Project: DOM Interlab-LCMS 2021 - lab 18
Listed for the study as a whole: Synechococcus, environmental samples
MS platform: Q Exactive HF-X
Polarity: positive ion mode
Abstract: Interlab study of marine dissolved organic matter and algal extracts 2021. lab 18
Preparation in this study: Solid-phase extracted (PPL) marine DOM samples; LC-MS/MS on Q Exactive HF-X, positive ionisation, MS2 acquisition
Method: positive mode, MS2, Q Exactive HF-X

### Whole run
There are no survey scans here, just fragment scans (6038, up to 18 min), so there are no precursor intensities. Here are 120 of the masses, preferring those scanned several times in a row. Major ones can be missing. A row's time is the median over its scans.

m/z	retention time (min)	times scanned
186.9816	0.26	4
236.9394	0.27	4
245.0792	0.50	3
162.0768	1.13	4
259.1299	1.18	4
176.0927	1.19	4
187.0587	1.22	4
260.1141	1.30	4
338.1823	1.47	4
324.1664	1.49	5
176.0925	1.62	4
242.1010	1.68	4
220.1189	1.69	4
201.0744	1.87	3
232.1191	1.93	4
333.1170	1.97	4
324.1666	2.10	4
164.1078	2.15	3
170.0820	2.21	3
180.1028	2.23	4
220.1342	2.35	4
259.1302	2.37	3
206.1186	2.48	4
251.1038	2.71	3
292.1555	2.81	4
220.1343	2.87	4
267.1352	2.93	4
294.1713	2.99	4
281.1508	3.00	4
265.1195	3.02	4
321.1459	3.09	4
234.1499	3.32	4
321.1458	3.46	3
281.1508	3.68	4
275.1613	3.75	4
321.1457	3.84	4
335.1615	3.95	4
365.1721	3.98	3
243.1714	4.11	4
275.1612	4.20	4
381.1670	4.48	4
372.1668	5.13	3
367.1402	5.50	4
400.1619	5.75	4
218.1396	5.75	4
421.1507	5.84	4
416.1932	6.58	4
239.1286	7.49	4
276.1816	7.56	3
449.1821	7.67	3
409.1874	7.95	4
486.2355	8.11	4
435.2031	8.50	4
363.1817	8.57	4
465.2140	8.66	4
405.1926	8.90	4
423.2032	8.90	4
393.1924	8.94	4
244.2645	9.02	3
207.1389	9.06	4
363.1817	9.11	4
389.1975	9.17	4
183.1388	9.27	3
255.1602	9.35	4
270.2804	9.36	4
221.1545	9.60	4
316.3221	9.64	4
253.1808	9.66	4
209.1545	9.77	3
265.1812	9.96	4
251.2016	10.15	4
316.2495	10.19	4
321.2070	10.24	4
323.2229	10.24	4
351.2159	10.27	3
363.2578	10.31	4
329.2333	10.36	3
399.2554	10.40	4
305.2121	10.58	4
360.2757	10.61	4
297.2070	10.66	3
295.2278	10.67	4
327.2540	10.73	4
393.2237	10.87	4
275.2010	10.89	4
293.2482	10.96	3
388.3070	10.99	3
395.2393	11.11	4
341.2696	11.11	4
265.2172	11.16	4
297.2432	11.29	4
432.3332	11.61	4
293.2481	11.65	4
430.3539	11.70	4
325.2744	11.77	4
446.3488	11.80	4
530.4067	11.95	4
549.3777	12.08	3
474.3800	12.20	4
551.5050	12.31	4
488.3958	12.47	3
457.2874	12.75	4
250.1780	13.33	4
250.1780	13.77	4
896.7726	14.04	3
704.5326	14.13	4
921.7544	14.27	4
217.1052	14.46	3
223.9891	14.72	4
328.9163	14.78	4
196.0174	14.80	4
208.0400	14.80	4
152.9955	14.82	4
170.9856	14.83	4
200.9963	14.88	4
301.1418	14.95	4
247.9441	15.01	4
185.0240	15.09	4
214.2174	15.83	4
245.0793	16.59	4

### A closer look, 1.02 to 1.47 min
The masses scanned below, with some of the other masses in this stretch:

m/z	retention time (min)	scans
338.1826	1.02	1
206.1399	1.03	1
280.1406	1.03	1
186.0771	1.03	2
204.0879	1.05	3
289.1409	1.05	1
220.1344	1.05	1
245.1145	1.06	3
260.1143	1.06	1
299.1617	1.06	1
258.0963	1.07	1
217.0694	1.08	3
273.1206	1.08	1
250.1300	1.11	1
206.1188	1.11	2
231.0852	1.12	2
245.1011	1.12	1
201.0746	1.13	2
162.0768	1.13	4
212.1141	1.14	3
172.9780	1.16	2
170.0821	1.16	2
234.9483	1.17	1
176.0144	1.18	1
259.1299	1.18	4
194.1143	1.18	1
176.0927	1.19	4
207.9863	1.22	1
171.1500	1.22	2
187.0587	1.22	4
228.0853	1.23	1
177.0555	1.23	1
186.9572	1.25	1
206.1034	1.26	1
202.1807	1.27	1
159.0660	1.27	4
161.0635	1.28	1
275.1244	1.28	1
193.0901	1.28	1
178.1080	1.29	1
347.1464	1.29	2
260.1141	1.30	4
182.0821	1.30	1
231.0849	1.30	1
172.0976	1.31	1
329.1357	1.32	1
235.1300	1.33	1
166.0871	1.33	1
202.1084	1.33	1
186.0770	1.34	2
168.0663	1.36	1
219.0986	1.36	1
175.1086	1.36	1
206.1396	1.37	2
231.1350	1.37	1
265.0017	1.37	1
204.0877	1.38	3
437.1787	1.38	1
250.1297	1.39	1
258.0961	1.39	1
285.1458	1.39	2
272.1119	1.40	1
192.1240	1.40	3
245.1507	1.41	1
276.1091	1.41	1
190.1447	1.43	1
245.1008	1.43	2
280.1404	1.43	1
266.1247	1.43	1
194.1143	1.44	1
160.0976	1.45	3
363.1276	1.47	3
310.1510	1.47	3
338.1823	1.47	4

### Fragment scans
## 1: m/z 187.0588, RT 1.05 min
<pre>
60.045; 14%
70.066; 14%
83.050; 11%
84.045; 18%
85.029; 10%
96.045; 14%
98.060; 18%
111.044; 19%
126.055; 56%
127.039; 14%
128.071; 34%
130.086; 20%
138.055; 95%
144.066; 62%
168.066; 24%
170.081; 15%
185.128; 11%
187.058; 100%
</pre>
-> By mass alone: 96.045 C5H6NO+, 85.029 C4H5O2+, 84.045 C4H6NO+, 83.050 C5H7O+. Often a marker: 84.045 (glutamate or glutamine fragment); isomers are possible.

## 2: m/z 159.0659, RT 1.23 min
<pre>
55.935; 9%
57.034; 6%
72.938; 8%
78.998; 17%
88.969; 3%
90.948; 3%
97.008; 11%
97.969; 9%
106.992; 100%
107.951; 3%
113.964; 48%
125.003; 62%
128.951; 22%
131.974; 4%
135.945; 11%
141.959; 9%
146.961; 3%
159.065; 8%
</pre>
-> Best ion formula, uncertain: C7H11O4+. This scan alone may not settle the call. Some main peaks are unassigned, so the spectrum may be mixed.

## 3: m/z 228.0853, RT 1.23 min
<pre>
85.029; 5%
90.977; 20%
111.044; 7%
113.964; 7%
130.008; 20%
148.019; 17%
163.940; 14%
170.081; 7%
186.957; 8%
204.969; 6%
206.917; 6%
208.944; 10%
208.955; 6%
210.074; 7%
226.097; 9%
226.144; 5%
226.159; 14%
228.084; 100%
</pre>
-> Ion formula C8H15NNaO5+; adduct and structure open. This ion alone may not settle the call.

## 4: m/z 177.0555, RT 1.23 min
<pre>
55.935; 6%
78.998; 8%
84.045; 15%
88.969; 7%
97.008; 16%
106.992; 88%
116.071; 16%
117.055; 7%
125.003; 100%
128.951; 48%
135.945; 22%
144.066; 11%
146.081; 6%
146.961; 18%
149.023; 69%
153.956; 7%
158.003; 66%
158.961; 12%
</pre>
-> Best ion formula, uncertain: C10H9O3+. May be an in-source fragment. Some main peaks are unassigned, so the spectrum may be mixed.

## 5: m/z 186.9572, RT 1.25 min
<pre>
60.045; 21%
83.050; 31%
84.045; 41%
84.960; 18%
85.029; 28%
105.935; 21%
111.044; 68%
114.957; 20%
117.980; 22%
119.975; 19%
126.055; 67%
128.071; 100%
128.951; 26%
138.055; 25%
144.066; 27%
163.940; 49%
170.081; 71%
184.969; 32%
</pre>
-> Likely inorganic or metal-containing ion. This scan alone may not settle the call. Confidence 0.78.

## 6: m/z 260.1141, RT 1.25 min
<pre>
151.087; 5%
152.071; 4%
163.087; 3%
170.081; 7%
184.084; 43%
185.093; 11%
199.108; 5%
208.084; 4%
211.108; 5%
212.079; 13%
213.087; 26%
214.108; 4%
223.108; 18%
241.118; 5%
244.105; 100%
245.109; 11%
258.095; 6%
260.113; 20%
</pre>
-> Ion formula C11H18NO6+; adduct and structure open. This scan alone may not settle the call.

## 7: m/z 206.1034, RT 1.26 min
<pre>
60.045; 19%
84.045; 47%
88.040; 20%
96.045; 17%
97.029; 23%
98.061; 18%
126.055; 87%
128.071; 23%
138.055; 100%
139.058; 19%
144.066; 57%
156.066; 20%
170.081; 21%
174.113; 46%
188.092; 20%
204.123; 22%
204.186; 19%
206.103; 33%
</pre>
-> Ion C8H16NO5+, likely [M+H]+ of C8H15NO5; structure open. Confidence 0.84.
Candidates for C8H15NO5 [M+H]+, with the chance of each:
  0.39 2-(Acetylamino)-2,6-Dideoxy-Alpha-Galactopyranose, CC(=O)NC1C(O)OC(C)C(O)C1O
  0.10 COC1OC(CO)C(O)C1NC(C)=O
  0.03 1-Deoxy-N-acetylglucosamine, CC(=O)NC1COC(CO)C(O)C1O
  0.48 none of these
Peaks:
  m/z 206.103 precursor
  m/z 188.092 C8H14NO4+ loss of H2O
  m/z 170.081 C8H12NO3+ loss of 2 H2O
  m/z 156.066 C7H10NO3+
  m/z 144.066 C6H10NO3+ loss of C2H6O2
  m/z 138.055 C7H8NO2+
  m/z 128.071 C6H10NO2+ loss of C2H6O3
  m/z 126.055 C6H8NO2+
  m/z 98.061 C5H8NO+ loss of C3H8O4
  m/z 97.029 C5H5O2+
  m/z 96.045 C5H6NO+
  m/z 88.040 C3H6NO2+ loss of C5H10O3
  m/z 84.045 C4H6NO+ loss of C4H10O4
  m/z 60.045 C2H6NO+ loss of C6H10O4

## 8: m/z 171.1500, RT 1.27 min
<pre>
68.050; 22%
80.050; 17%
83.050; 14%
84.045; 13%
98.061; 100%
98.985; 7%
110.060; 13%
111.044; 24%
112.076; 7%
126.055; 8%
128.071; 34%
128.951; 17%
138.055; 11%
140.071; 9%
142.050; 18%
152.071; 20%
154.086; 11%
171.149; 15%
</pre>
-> Ion C9H19N2O+, likely [M+H]+ of C9H18N2O; structure open. Confidence 0.81.
Peaks:
  m/z 171.149 precursor
  m/z 112.076 C6H10NO+ loss of C3H9N
  m/z 98.061 C5H8NO+ loss of C4H11N
  m/z 84.045 C4H6NO+ loss of C5H13N
  m/z 83.050 C5H7O+ loss of C4H12N2
  m/z 80.050 C5H6N+
  m/z 68.050 C4H6N+ loss of C5H13NO

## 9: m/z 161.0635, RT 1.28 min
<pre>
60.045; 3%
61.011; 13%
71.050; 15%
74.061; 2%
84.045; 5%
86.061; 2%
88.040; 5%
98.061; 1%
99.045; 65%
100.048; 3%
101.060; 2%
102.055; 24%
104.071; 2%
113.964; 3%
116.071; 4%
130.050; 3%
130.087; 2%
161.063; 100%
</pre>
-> Best ion formula, uncertain: C7H13O2S+. Confidence 0.75.
Peaks:
  m/z 161.063 precursor
  m/z 99.045 C5H7O2+ loss of C2H6S
  m/z 71.050 C4H7O+ loss of C3H6OS
  m/z 61.011 C2H5S+ loss of C5H8O2

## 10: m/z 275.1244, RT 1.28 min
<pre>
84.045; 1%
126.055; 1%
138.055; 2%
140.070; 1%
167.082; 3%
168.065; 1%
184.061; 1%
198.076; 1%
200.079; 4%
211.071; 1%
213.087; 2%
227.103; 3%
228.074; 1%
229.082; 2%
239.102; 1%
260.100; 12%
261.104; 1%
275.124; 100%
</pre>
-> Ion C11H19N2O6+, likely [M+H]+ of C11H18N2O6; structure open. Confidence 0.96.
Peaks:
  m/z 275.124 precursor
  m/z 260.100 C10H16N2O6+•
  m/z 239.102 C11H15N2O4+ loss of 2 H2O
  m/z 229.082 C9H13N2O5+ loss of C2H6O
  m/z 228.074 C9H12N2O5+•
  m/z 227.103 C10H15N2O4+ loss of CH4O2
  m/z 213.087 C9H13N2O4+ loss of C2H6O2
  m/z 211.071 C9H11N2O4+
  m/z 200.079 C8H12N2O4+•
  m/z 198.076 C9H12NO4+ loss of C2H7NO2
  m/z 184.061 C8H10NO4+ loss of C3H9NO2
  m/z 168.065 C8H10NO3+ loss of C3H9NO3
  m/z 167.082 C8H11N2O2+ loss of C3H8O4
  m/z 140.070 C7H10NO2+ loss of C4H9NO4
  m/z 138.055 C7H8NO2+ loss of C4H11NO4
  m/z 126.055 C6H8NO2+ loss of C5H11NO4
  m/z 84.045 C4H6NO+ loss of C7H13NO5

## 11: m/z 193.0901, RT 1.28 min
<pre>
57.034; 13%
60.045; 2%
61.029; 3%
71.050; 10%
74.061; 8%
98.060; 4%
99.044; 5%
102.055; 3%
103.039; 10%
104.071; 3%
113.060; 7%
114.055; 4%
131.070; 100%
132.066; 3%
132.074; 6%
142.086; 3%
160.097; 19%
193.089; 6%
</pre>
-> Ion C8H17O3S+, likely [M]+ of C8H17O3S; structure open. Confidence 0.92.
Peaks:
  m/z 193.089 precursor
  m/z 131.070 C6H11O3+ loss of C2H6S
  m/z 113.060 C6H9O2+
  m/z 103.039 C4H7O3+ loss of C4H10S
  m/z 99.044 C5H7O2+
  m/z 71.050 C4H7O+ loss of C4H10O2S
  m/z 57.034 C3H5O+ loss of C5H12O2S

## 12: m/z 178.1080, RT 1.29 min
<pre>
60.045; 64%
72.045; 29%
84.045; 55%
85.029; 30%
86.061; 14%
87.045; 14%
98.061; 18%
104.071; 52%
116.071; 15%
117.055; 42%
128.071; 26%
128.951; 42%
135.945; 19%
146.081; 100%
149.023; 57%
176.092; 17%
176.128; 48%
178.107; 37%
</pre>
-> Ion C7H16NO4+, likely [M+H]+ of C7H15NO4; structure open. Confidence 0.96. Class: Organooxygen compounds.
Peaks:
  m/z 178.107 precursor
  m/z 146.081 C6H12NO3+ loss of CH4O
  m/z 128.071 C6H10NO2+
  m/z 117.055 C5H9O3+ loss of C2H7NO
  m/z 116.071 C5H10NO2+ loss of C2H6O2
  m/z 104.071 C4H10NO2+ loss of C3H6O2
  m/z 98.061 C5H8NO+
  m/z 87.045 C4H7O2+ loss of C3H9NO2
  m/z 86.061 C4H8NO+ loss of C3H8O3
  m/z 85.029 C4H5O2+
  m/z 84.045 C4H6NO+
  m/z 72.045 C3H6NO+ loss of C4H10O3
  m/z 60.045 C2H6NO+ loss of C5H10O3

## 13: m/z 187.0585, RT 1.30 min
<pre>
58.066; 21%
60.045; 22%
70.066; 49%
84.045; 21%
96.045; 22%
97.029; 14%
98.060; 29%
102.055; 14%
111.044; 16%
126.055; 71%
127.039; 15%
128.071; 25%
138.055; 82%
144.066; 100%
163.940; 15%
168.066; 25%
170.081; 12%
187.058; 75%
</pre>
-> By mass alone: 96.045 C5H6NO+, 84.045 C4H6NO+. Often a marker: 84.045 (glutamate or glutamine fragment); isomers are possible.

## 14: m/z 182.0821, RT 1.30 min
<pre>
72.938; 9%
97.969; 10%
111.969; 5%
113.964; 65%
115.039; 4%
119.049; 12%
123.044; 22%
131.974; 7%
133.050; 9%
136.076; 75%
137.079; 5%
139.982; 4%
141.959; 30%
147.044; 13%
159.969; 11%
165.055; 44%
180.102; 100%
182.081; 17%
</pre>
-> Ion formula C9H12NO3+; adduct and structure open.

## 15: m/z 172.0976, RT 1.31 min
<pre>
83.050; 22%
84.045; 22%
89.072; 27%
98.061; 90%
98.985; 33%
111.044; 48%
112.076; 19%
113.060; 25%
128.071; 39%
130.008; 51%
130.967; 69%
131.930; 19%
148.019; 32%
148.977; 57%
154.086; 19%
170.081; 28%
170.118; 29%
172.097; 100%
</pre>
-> Ion C8H14NO3+, likely [M+H]+ of C8H13NO3; structure open. Confidence 0.79.
Peaks:
  m/z 172.097 precursor
  m/z 154.086 C8H12NO2+ loss of H2O
  m/z 128.071 C6H10NO2+ loss of C2H4O
  m/z 113.060 C6H9O2+ loss of C2H5NO
  m/z 112.076 C6H10NO+ loss of C2H4O2
  m/z 111.044 C6H7O2+ loss of C2H7NO
  m/z 98.061 C5H8NO+ loss of C3H6O2
  m/z 84.045 C4H6NO+ loss of C4H8O2
  m/z 83.050 C5H7O+ loss of C3H7NO2

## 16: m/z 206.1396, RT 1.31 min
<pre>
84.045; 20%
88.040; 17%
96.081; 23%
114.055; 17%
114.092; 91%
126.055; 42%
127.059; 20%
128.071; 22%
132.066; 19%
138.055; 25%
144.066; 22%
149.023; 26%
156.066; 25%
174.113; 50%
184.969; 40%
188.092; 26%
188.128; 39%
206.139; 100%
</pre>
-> Ion C9H20NO4+, likely [M+H]+ of C9H19NO4; structure open. Confidence 0.86.
Peaks:
  m/z 206.139 precursor
  m/z 188.128 C9H18NO3+ loss of H2O
  m/z 174.113 C8H16NO3+ loss of CH4O
  m/z 144.066 C6H10NO3+
  m/z 132.066 C5H10NO3+ loss of C4H10O
  m/z 128.071 C6H10NO2+
  m/z 126.055 C6H8NO2+
  m/z 114.092 C6H12NO+ loss of C3H8O3
  m/z 96.081 C6H10N+
  m/z 88.040 C3H6NO2+ loss of C6H14O2
  m/z 84.045 C4H6NO+

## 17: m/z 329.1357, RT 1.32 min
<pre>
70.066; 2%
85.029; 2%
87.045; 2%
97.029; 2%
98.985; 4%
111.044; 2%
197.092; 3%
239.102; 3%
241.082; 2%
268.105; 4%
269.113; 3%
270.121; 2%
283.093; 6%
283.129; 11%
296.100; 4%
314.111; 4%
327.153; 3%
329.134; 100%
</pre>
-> Best ion formula, uncertain: C14H21N2O7+. Confidence 0.89.
Peaks:
  m/z 329.134 precursor
  m/z 314.111 C13H18N2O7+•
  m/z 296.100 C13H16N2O6+•
  m/z 283.129 C13H19N2O5+ loss of CH2O2
  m/z 283.093 C12H15N2O6+ loss of C2H6O
  m/z 270.121 C12H18N2O5+•
  m/z 269.113 C12H17N2O5+ loss of C2H4O2
  m/z 268.105 C12H16N2O5+•
  m/z 241.082 C10H13N2O5+ loss of C4H8O2
  m/z 239.102 C11H15N2O4+ loss of C3H6O3
  m/z 197.092 C9H13N2O3+ loss of C5H8O4
  m/z 111.044 C6H7O2+
  m/z 97.029 C5H5O2+
  m/z 87.045 C4H7O2+
  m/z 85.029 C4H5O2+
  m/z 70.066 C4H8N+

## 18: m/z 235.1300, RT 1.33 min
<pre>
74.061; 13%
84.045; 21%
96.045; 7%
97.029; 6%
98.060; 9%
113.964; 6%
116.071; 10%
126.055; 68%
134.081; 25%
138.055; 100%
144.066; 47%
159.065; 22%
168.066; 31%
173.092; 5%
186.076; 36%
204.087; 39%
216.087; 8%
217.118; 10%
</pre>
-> Ion C9H19N2O5+, likely [M+H]+ of C9H18N2O5; structure open. Confidence 0.78.
Candidates for C9H18N2O5 [M+H]+, with the chance of each:
  0.05 CNC1OC(CO)C(O)C(O)C1NC(C)=O (in silico)
  0.05 COC1OC(CN)C(O)C(O)C1NC(C)=O
  0.90 none of these
Peaks:
  m/z 217.118 C9H17N2O4+ loss of H2O
  m/z 204.087 C8H14NO5+ loss of CH5N
  m/z 186.076 C8H12NO4+
  m/z 173.092 C7H13N2O3+ loss of C2H6O2
  m/z 168.066 C8H10NO3+
  m/z 159.065 C7H11O4+ loss of C2H8N2O
  m/z 144.066 C6H10NO3+ loss of C3H9NO2
  m/z 138.055 C7H8NO2+
  m/z 134.081 C5H12NO3+ loss of C4H7NO2
  m/z 126.055 C6H8NO2+
  m/z 116.071 C5H10NO2+ loss of C4H9NO3
  m/z 98.060 C5H8NO+ loss of C4H11NO4
  m/z 97.029 C5H5O2+
  m/z 96.045 C5H6NO+
  m/z 84.045 C4H6NO+ loss of C5H13NO4
  m/z 74.061 C3H8NO+ loss of C6H11NO4

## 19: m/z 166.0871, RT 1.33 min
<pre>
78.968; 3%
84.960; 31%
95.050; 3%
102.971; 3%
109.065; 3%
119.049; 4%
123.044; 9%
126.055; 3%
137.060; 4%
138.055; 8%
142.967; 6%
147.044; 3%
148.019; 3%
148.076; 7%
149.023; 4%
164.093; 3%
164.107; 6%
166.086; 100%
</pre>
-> Ion formula C9H12NO2+; adduct and structure open.

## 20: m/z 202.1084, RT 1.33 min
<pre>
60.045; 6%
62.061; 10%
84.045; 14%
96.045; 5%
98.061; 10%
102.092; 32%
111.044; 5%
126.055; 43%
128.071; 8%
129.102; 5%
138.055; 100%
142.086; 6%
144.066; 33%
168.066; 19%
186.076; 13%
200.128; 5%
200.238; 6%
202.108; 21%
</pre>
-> Best ion formula, uncertain: C9H16NO4+. Confidence 0.82.
Peaks:
  m/z 202.108 precursor
  m/z 186.076 C8H12NO4+ loss of CH4
  m/z 168.066 C8H10NO3+
  m/z 144.066 C6H10NO3+ loss of C3H6O
  m/z 142.086 C7H12NO2+ loss of C2H4O2
  m/z 138.055 C7H8NO2+
  m/z 128.071 C6H10NO2+ loss of C3H6O2
  m/z 126.055 C6H8NO2+ loss of C3H8O2
  m/z 111.044 C6H7O2+ loss of C3H9NO2
  m/z 102.092 C5H12NO+ loss of C4H4O3
  m/z 98.061 C5H8NO+ loss of C4H8O3
  m/z 96.045 C5H6NO+ loss of C4H10O3
  m/z 84.045 C4H6NO+ loss of C5H10O3
  m/z 62.061 C2H8NO+ loss of C7H8O3
  m/z 60.045 C2H6NO+ loss of C7H10O3

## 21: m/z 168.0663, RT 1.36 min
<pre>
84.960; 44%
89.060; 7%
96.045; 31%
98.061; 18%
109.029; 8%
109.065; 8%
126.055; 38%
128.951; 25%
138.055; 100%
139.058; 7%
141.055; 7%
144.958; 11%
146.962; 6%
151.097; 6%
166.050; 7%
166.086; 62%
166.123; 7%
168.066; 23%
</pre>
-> Best ion formula, uncertain: C8H10NO3+. May be an in-source fragment. Confidence 0.84.
Peaks:
  m/z 168.066 precursor
  m/z 141.055 C7H9O3+ loss of HCN
  m/z 138.055 C7H8NO2+ loss of CH2O
  m/z 126.055 C6H8NO2+ loss of C2H2O
  m/z 109.065 C7H9O+ loss of CHNO2
  m/z 109.029 C6H5O2+ loss of C2H5NO
  m/z 98.061 C5H8NO+ loss of C3H2O2
  m/z 96.045 C5H6NO+ loss of C3H4O2

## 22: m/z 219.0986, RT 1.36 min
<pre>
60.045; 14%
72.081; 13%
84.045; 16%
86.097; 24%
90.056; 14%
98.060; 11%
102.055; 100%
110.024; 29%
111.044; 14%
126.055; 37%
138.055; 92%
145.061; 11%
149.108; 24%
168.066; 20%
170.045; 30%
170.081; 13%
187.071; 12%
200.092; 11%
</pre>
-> Ion C8H15N2O5+, likely [M+H]+ of C8H14N2O5; structure open. Confidence 0.98. Class: Carboxylic acids and derivatives.
Peaks:
  m/z 187.071 C7H11N2O4+ loss of CH4O
  m/z 170.045 C7H8NO4+
  m/z 145.061 C5H9N2O3+ loss of C3H6O2
  m/z 138.055 C7H8NO2+
  m/z 126.055 C6H8NO2+ loss of C2H7NO3
  m/z 111.044 C6H7O2+ loss of C2H8N2O3
  m/z 110.024 C5H4NO2+
  m/z 102.055 C4H8NO2+ loss of C4H7NO3
  m/z 98.060 C5H8NO+ loss of C3H7NO4
  m/z 90.056 C3H8NO2+ loss of C5H7NO3
  m/z 86.097 C5H12N+ loss of C3H3NO5
  m/z 84.045 C4H6NO+ loss of C4H9NO4
  m/z 72.081 C4H10N+ loss of C4H5NO5
  m/z 60.045 C2H6NO+ loss of C6H9NO4

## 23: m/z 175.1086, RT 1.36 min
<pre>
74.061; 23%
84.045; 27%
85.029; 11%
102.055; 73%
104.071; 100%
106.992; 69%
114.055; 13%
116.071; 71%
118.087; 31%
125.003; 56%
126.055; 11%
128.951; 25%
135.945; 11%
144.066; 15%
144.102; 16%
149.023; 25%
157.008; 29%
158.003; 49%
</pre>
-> Ion formula C7H15N2O3+; adduct and structure open. Confidence 0.99.
Peaks:
  m/z 144.066 C6H10NO3+ loss of CH5N
  m/z 126.055 C6H8NO2+
  m/z 118.087 C5H12NO2+ loss of C2H3NO
  m/z 116.071 C5H10NO2+ loss of C2H5NO
  m/z 114.055 C5H8NO2+ loss of C2H7NO
  m/z 104.071 C4H10NO2+ loss of C3H5NO
  m/z 102.055 C4H8NO2+ loss of C3H7NO
  m/z 85.029 C4H5O2+ loss of C3H10N2O
  m/z 84.045 C4H6NO+ loss of C3H9NO2
  m/z 74.061 C3H8NO+ loss of C4H7NO2

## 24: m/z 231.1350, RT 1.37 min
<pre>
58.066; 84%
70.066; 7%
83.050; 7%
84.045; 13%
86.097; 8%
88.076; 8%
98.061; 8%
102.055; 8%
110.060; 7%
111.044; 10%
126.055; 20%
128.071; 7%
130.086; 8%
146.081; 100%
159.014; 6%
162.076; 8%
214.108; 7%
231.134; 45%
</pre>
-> Ion formula C10H19N2O4+; adduct and structure open. Confidence 0.99.
Peaks:
  m/z 231.134 precursor
  m/z 214.108 C10H16NO4+ loss of NH3
  m/z 162.076 C6H12NO4+ loss of C4H7N
  m/z 146.081 C6H12NO3+ loss of C4H7NO
  m/z 130.086 C6H12NO2+ loss of C4H7NO2
  m/z 128.071 C6H10NO2+ loss of C4H9NO2
  m/z 126.055 C6H8NO2+ loss of C4H11NO2
  m/z 111.044 C6H7O2+ loss of C4H12N2O2
  m/z 110.060 C6H8NO+ loss of C4H11NO3
  m/z 102.055 C4H8NO2+ loss of C6H11NO2
  m/z 98.061 C5H8NO+ loss of C5H11NO3
  m/z 88.076 C4H10NO+ loss of C6H9NO3
  m/z 86.097 C5H12N+ loss of C5H7NO4
  m/z 84.045 C4H6NO+ loss of C6H13NO3
  m/z 83.050 C5H7O+ loss of C5H12N2O3
  m/z 70.066 C4H8N+ loss of C6H11NO4
  m/z 58.066 C3H8N+ loss of C7H11NO4

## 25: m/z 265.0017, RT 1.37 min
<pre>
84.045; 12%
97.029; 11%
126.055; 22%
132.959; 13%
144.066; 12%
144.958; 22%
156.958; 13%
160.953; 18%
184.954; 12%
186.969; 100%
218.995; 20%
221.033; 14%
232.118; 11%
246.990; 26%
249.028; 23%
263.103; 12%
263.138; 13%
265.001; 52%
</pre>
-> Losses from the precursor: H2O to 246.990, CH2O2 to 218.995, C5H8O4 to 132.959. By mass alone: 97.029 C5H5O2+.

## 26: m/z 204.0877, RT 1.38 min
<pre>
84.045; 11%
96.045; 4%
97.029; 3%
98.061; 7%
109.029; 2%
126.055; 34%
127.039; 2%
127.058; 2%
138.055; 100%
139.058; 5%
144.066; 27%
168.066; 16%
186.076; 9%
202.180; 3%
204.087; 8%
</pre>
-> Ion formula C8H14NO5+; adduct and structure open. Confidence 1.00. Class: Organooxygen compounds. May be an in-source fragment.
Peaks:
  m/z 204.087 precursor
  m/z 186.076 C8H12NO4+ loss of H2O
  m/z 168.066 C8H10NO3+ loss of 2 H2O
  m/z 144.066 C6H10NO3+ loss of C2H4O2
  m/z 138.055 C7H8NO2+
  m/z 126.055 C6H8NO2+ loss of C2H6O3
  m/z 98.061 C5H8NO+ loss of C3H6O4
  m/z 96.045 C5H6NO+ loss of C3H8O4
  m/z 84.045 C4H6NO+ loss of C4H8O4

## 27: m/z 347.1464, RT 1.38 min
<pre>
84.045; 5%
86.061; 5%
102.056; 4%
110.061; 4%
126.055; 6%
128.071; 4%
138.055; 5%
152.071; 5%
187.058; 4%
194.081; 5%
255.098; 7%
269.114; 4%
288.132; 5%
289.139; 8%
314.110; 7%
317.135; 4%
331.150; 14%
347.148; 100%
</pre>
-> Ion C14H23N2O8+, likely [M+H]+ of C14H22N2O8; structure open. Confidence 0.84.
Peaks:
  m/z 347.148 precursor
  m/z 317.135 C13H21N2O7+ loss of CH2O
  m/z 314.110 C13H18N2O7+•
  m/z 289.139 C12H21N2O6+ loss of C2H2O2
  m/z 288.132 C12H20N2O6+•
  m/z 269.114 C12H17N2O5+ loss of C2H6O3
  m/z 255.098 C11H15N2O5+ loss of C3H8O3
  m/z 194.081 C10H12NO3+ loss of C4H11NO5
  m/z 152.071 C8H10NO2+ loss of C6H13NO6
  m/z 138.055 C7H8NO2+
  m/z 128.071 C6H10NO2+
  m/z 126.055 C6H8NO2+
  m/z 110.061 C6H8NO+
  m/z 102.056 C4H8NO2+
  m/z 86.061 C4H8NO+
  m/z 84.045 C4H6NO+

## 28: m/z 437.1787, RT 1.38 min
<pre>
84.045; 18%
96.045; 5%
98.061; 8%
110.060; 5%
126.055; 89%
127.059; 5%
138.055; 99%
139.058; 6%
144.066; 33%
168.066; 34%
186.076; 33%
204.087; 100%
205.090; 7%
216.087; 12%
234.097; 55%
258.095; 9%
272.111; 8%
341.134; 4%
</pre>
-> Tentatively (NAG)(anMUR)-None, CC(=O)NC1C(OC2C3COC(O3)C(N)C2OC(C)C(=O)O)OC(CO)C(O)C1O or a related isomer (C17H28N2O11, [M+H]+). Confidence 0.60. Class: Organooxygen compounds.
Candidates for C17H28N2O11 [M+H]+, with the chance of each:
  0.20 (NAG)(anMUR)-None, CC(=O)NC1C(OC2C3COC(O3)C(N)C2OC(C)C(=O)O)OC(CO)C(O)C1O
  0.80 none of these
Peaks:
  m/z 341.134 C15H21N2O7+
  m/z 234.097 C9H16NO6+
  m/z 216.087 C9H14NO5+
  m/z 204.087 C8H14NO5+
  m/z 186.076 C8H12NO4+
  m/z 168.066 C8H10NO3+
  m/z 144.066 C6H10NO3+
  m/z 138.055 C7H8NO2+
  m/z 126.055 C6H8NO2+
  m/z 110.060 C6H8NO+
  m/z 98.061 C5H8NO+
  m/z 96.045 C5H6NO+
  m/z 84.045 C4H6NO+

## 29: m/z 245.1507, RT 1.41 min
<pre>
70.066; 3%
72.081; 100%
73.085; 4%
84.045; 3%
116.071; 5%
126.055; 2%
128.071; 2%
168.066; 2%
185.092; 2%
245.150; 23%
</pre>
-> Ion formula C11H21N2O4+; adduct and structure open. Confidence 0.98.
Peaks:
  m/z 245.150 precursor
  m/z 116.071 C5H10NO2+ loss of C6H11NO2
  m/z 72.081 C4H10N+ loss of C7H11NO4

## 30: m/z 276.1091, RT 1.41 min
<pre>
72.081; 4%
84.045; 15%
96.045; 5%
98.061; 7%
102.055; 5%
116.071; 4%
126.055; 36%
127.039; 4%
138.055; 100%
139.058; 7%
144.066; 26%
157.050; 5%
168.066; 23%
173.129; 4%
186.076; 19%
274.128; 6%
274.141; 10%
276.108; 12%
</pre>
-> Ion formula C11H18NO7+; adduct and structure open. Confidence 1.00. Class: Organooxygen compounds.
Peaks:
  m/z 276.108 precursor
  m/z 186.076 C8H12NO4+ loss of C3H6O3
  m/z 168.066 C8H10NO3+ loss of C3H8O4
  m/z 157.050 C7H9O4+ loss of C4H9NO3
  m/z 144.066 C6H10NO3+ loss of C5H8O4
  m/z 138.055 C7H8NO2+ loss of C4H10O5
  m/z 126.055 C6H8NO2+ loss of C5H10O5
  m/z 116.071 C5H10NO2+ loss of C6H8O5
  m/z 102.055 C4H8NO2+ loss of C7H10O5
  m/z 98.061 C5H8NO+ loss of C6H10O6
  m/z 96.045 C5H6NO+ loss of C6H12O6
  m/z 84.045 C4H6NO+ loss of C7H12O6
  m/z 72.081 C4H10N+

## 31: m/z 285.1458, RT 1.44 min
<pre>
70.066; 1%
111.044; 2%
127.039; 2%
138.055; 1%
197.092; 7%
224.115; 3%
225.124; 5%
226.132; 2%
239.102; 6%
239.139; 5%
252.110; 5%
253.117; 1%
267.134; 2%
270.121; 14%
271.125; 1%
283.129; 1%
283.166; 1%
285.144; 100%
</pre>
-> Likely Palythene, CC=CNC1=C(OC)C(=NCC(=O)O)CC(O)(CO)C1 (C13H20N2O5, [M+H]+). Confidence 0.73. Class: Carboxylic acids and derivatives.
Candidates for C13H20N2O5 [M+H]+, with the chance of each:
  0.73 Palythene, CC=CNC1=C(OC)C(=NCC(=O)O)CC(O)(CO)C1
  0.27 none of these
Peaks:
  m/z 285.144 precursor
  m/z 270.121 C12H18N2O5+•
  m/z 267.134 C13H19N2O4+ loss of H2O
  m/z 252.110 C12H16N2O4+•
  m/z 239.139 C12H19N2O3+ loss of CH2O2
  m/z 239.102 C11H15N2O4+ loss of C2H6O
  m/z 226.132 C11H18N2O3+•
  m/z 225.124 C11H17N2O3+ loss of C2H4O2
  m/z 224.115 C11H16N2O3+•
  m/z 197.092 C9H13N2O3+ loss of C4H8O2
  m/z 138.055 C7H8NO2+ loss of C6H13NO3
  m/z 127.039 C6H7O3+ loss of C7H14N2O2
  m/z 111.044 C6H7O2+ loss of C7H14N2O3
  m/z 70.066 C4H8N+

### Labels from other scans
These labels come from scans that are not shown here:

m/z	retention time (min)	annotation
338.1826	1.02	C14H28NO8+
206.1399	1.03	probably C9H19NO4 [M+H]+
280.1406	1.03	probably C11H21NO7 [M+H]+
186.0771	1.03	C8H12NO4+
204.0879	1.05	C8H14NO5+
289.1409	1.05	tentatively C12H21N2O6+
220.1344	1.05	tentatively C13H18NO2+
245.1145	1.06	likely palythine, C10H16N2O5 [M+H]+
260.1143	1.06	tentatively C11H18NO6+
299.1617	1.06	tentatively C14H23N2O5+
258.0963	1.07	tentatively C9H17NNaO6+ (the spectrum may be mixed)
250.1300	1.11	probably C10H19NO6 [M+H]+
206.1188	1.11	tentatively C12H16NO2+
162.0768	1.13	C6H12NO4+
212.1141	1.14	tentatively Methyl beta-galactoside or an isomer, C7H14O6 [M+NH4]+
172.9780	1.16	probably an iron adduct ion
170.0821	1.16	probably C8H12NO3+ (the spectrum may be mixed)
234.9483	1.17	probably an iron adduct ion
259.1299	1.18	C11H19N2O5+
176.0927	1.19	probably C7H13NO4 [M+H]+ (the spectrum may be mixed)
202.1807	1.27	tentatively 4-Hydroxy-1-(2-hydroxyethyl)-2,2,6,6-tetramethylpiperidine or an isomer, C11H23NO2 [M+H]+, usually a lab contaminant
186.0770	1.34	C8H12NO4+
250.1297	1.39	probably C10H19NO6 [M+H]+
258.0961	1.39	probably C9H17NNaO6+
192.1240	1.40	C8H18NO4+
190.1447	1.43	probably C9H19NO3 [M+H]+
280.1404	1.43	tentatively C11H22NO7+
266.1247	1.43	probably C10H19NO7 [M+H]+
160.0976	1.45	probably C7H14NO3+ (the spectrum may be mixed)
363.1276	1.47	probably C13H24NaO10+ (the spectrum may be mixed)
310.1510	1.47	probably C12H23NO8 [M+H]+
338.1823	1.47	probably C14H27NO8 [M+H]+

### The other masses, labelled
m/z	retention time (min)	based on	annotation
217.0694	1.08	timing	probably [M+Na]+ of the molecule that gives 212.1141 (tentatively Methyl beta-galactoside or an isomer)
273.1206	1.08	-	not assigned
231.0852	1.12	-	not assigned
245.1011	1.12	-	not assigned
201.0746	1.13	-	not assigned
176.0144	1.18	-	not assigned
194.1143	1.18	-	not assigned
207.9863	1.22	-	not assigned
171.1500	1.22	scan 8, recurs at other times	probably C9H18N2O [M+H]+ (perhaps background, or a peak's tail)
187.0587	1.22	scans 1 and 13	not assigned
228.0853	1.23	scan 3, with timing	probably [M+Na]+ of the molecule that gives 206.1034 (C8H15NO5)
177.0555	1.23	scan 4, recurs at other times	tentatively C10H9O3+ (the spectrum may be mixed) (perhaps background, or a peak's tail)
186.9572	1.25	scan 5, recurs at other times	probably an inorganic or metal-containing ion (perhaps background, or a peak's tail)
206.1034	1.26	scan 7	probably C8H15NO5 [M+H]+
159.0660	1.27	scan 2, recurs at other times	tentatively C7H11O4+ (the spectrum may be mixed) (perhaps background, or a peak's tail)
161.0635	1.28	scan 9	tentatively C7H13O2S+
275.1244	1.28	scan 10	probably C11H18N2O6 [M+H]+
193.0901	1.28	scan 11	probably C8H17O3S [M]+
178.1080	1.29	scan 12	probably C7H15NO4 [M+H]+
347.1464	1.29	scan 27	probably C14H22N2O8 [M+H]+
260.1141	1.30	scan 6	probably C11H18NO6+
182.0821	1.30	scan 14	probably C9H12NO3+
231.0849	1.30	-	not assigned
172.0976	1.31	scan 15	probably C8H13NO3 [M+H]+
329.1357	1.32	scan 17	tentatively C14H21N2O7+
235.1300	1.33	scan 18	probably C9H18N2O5 [M+H]+
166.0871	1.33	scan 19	probably C9H12NO2+
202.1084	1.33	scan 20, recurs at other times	tentatively C9H16NO4+ (perhaps background, or a peak's tail)
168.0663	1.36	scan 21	tentatively C8H10NO3+
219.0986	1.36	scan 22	probably C8H14N2O5 [M+H]+
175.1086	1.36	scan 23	C7H15N2O3+
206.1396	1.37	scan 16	probably C9H19NO4 [M+H]+
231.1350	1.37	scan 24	C10H19N2O4+
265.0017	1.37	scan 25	not assigned
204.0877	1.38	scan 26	C8H14NO5+
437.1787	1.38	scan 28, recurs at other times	tentatively (NAG)(anMUR)-None or an isomer, C17H28N2O11 [M+H]+ (perhaps background, or a peak's tail)
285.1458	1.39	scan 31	likely Palythene, C13H20N2O5 [M+H]+
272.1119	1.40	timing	probably [M+Na]+ of the molecule that gives 250.1297 (C10H19NO6)
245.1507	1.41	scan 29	C11H21N2O4+
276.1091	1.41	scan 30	C11H18NO7+
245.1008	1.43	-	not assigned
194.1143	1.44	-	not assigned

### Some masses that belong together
- At 1.14 min, 2 masses probably come from one molecule, tentatively Methyl beta-galactoside or an isomer (C7H14O6): 212.1141 [M+NH4]+ and 217.0694 [M+Na]+.
- At 1.26 min, 2 masses probably come from one molecule, C8H15NO5: 206.1034 [M+H]+ and 228.0853 [M+Na]+.
- At 1.39 min, 2 masses probably come from one molecule, C10H19NO6: 250.1297 [M+H]+ and 272.1119 [M+Na]+.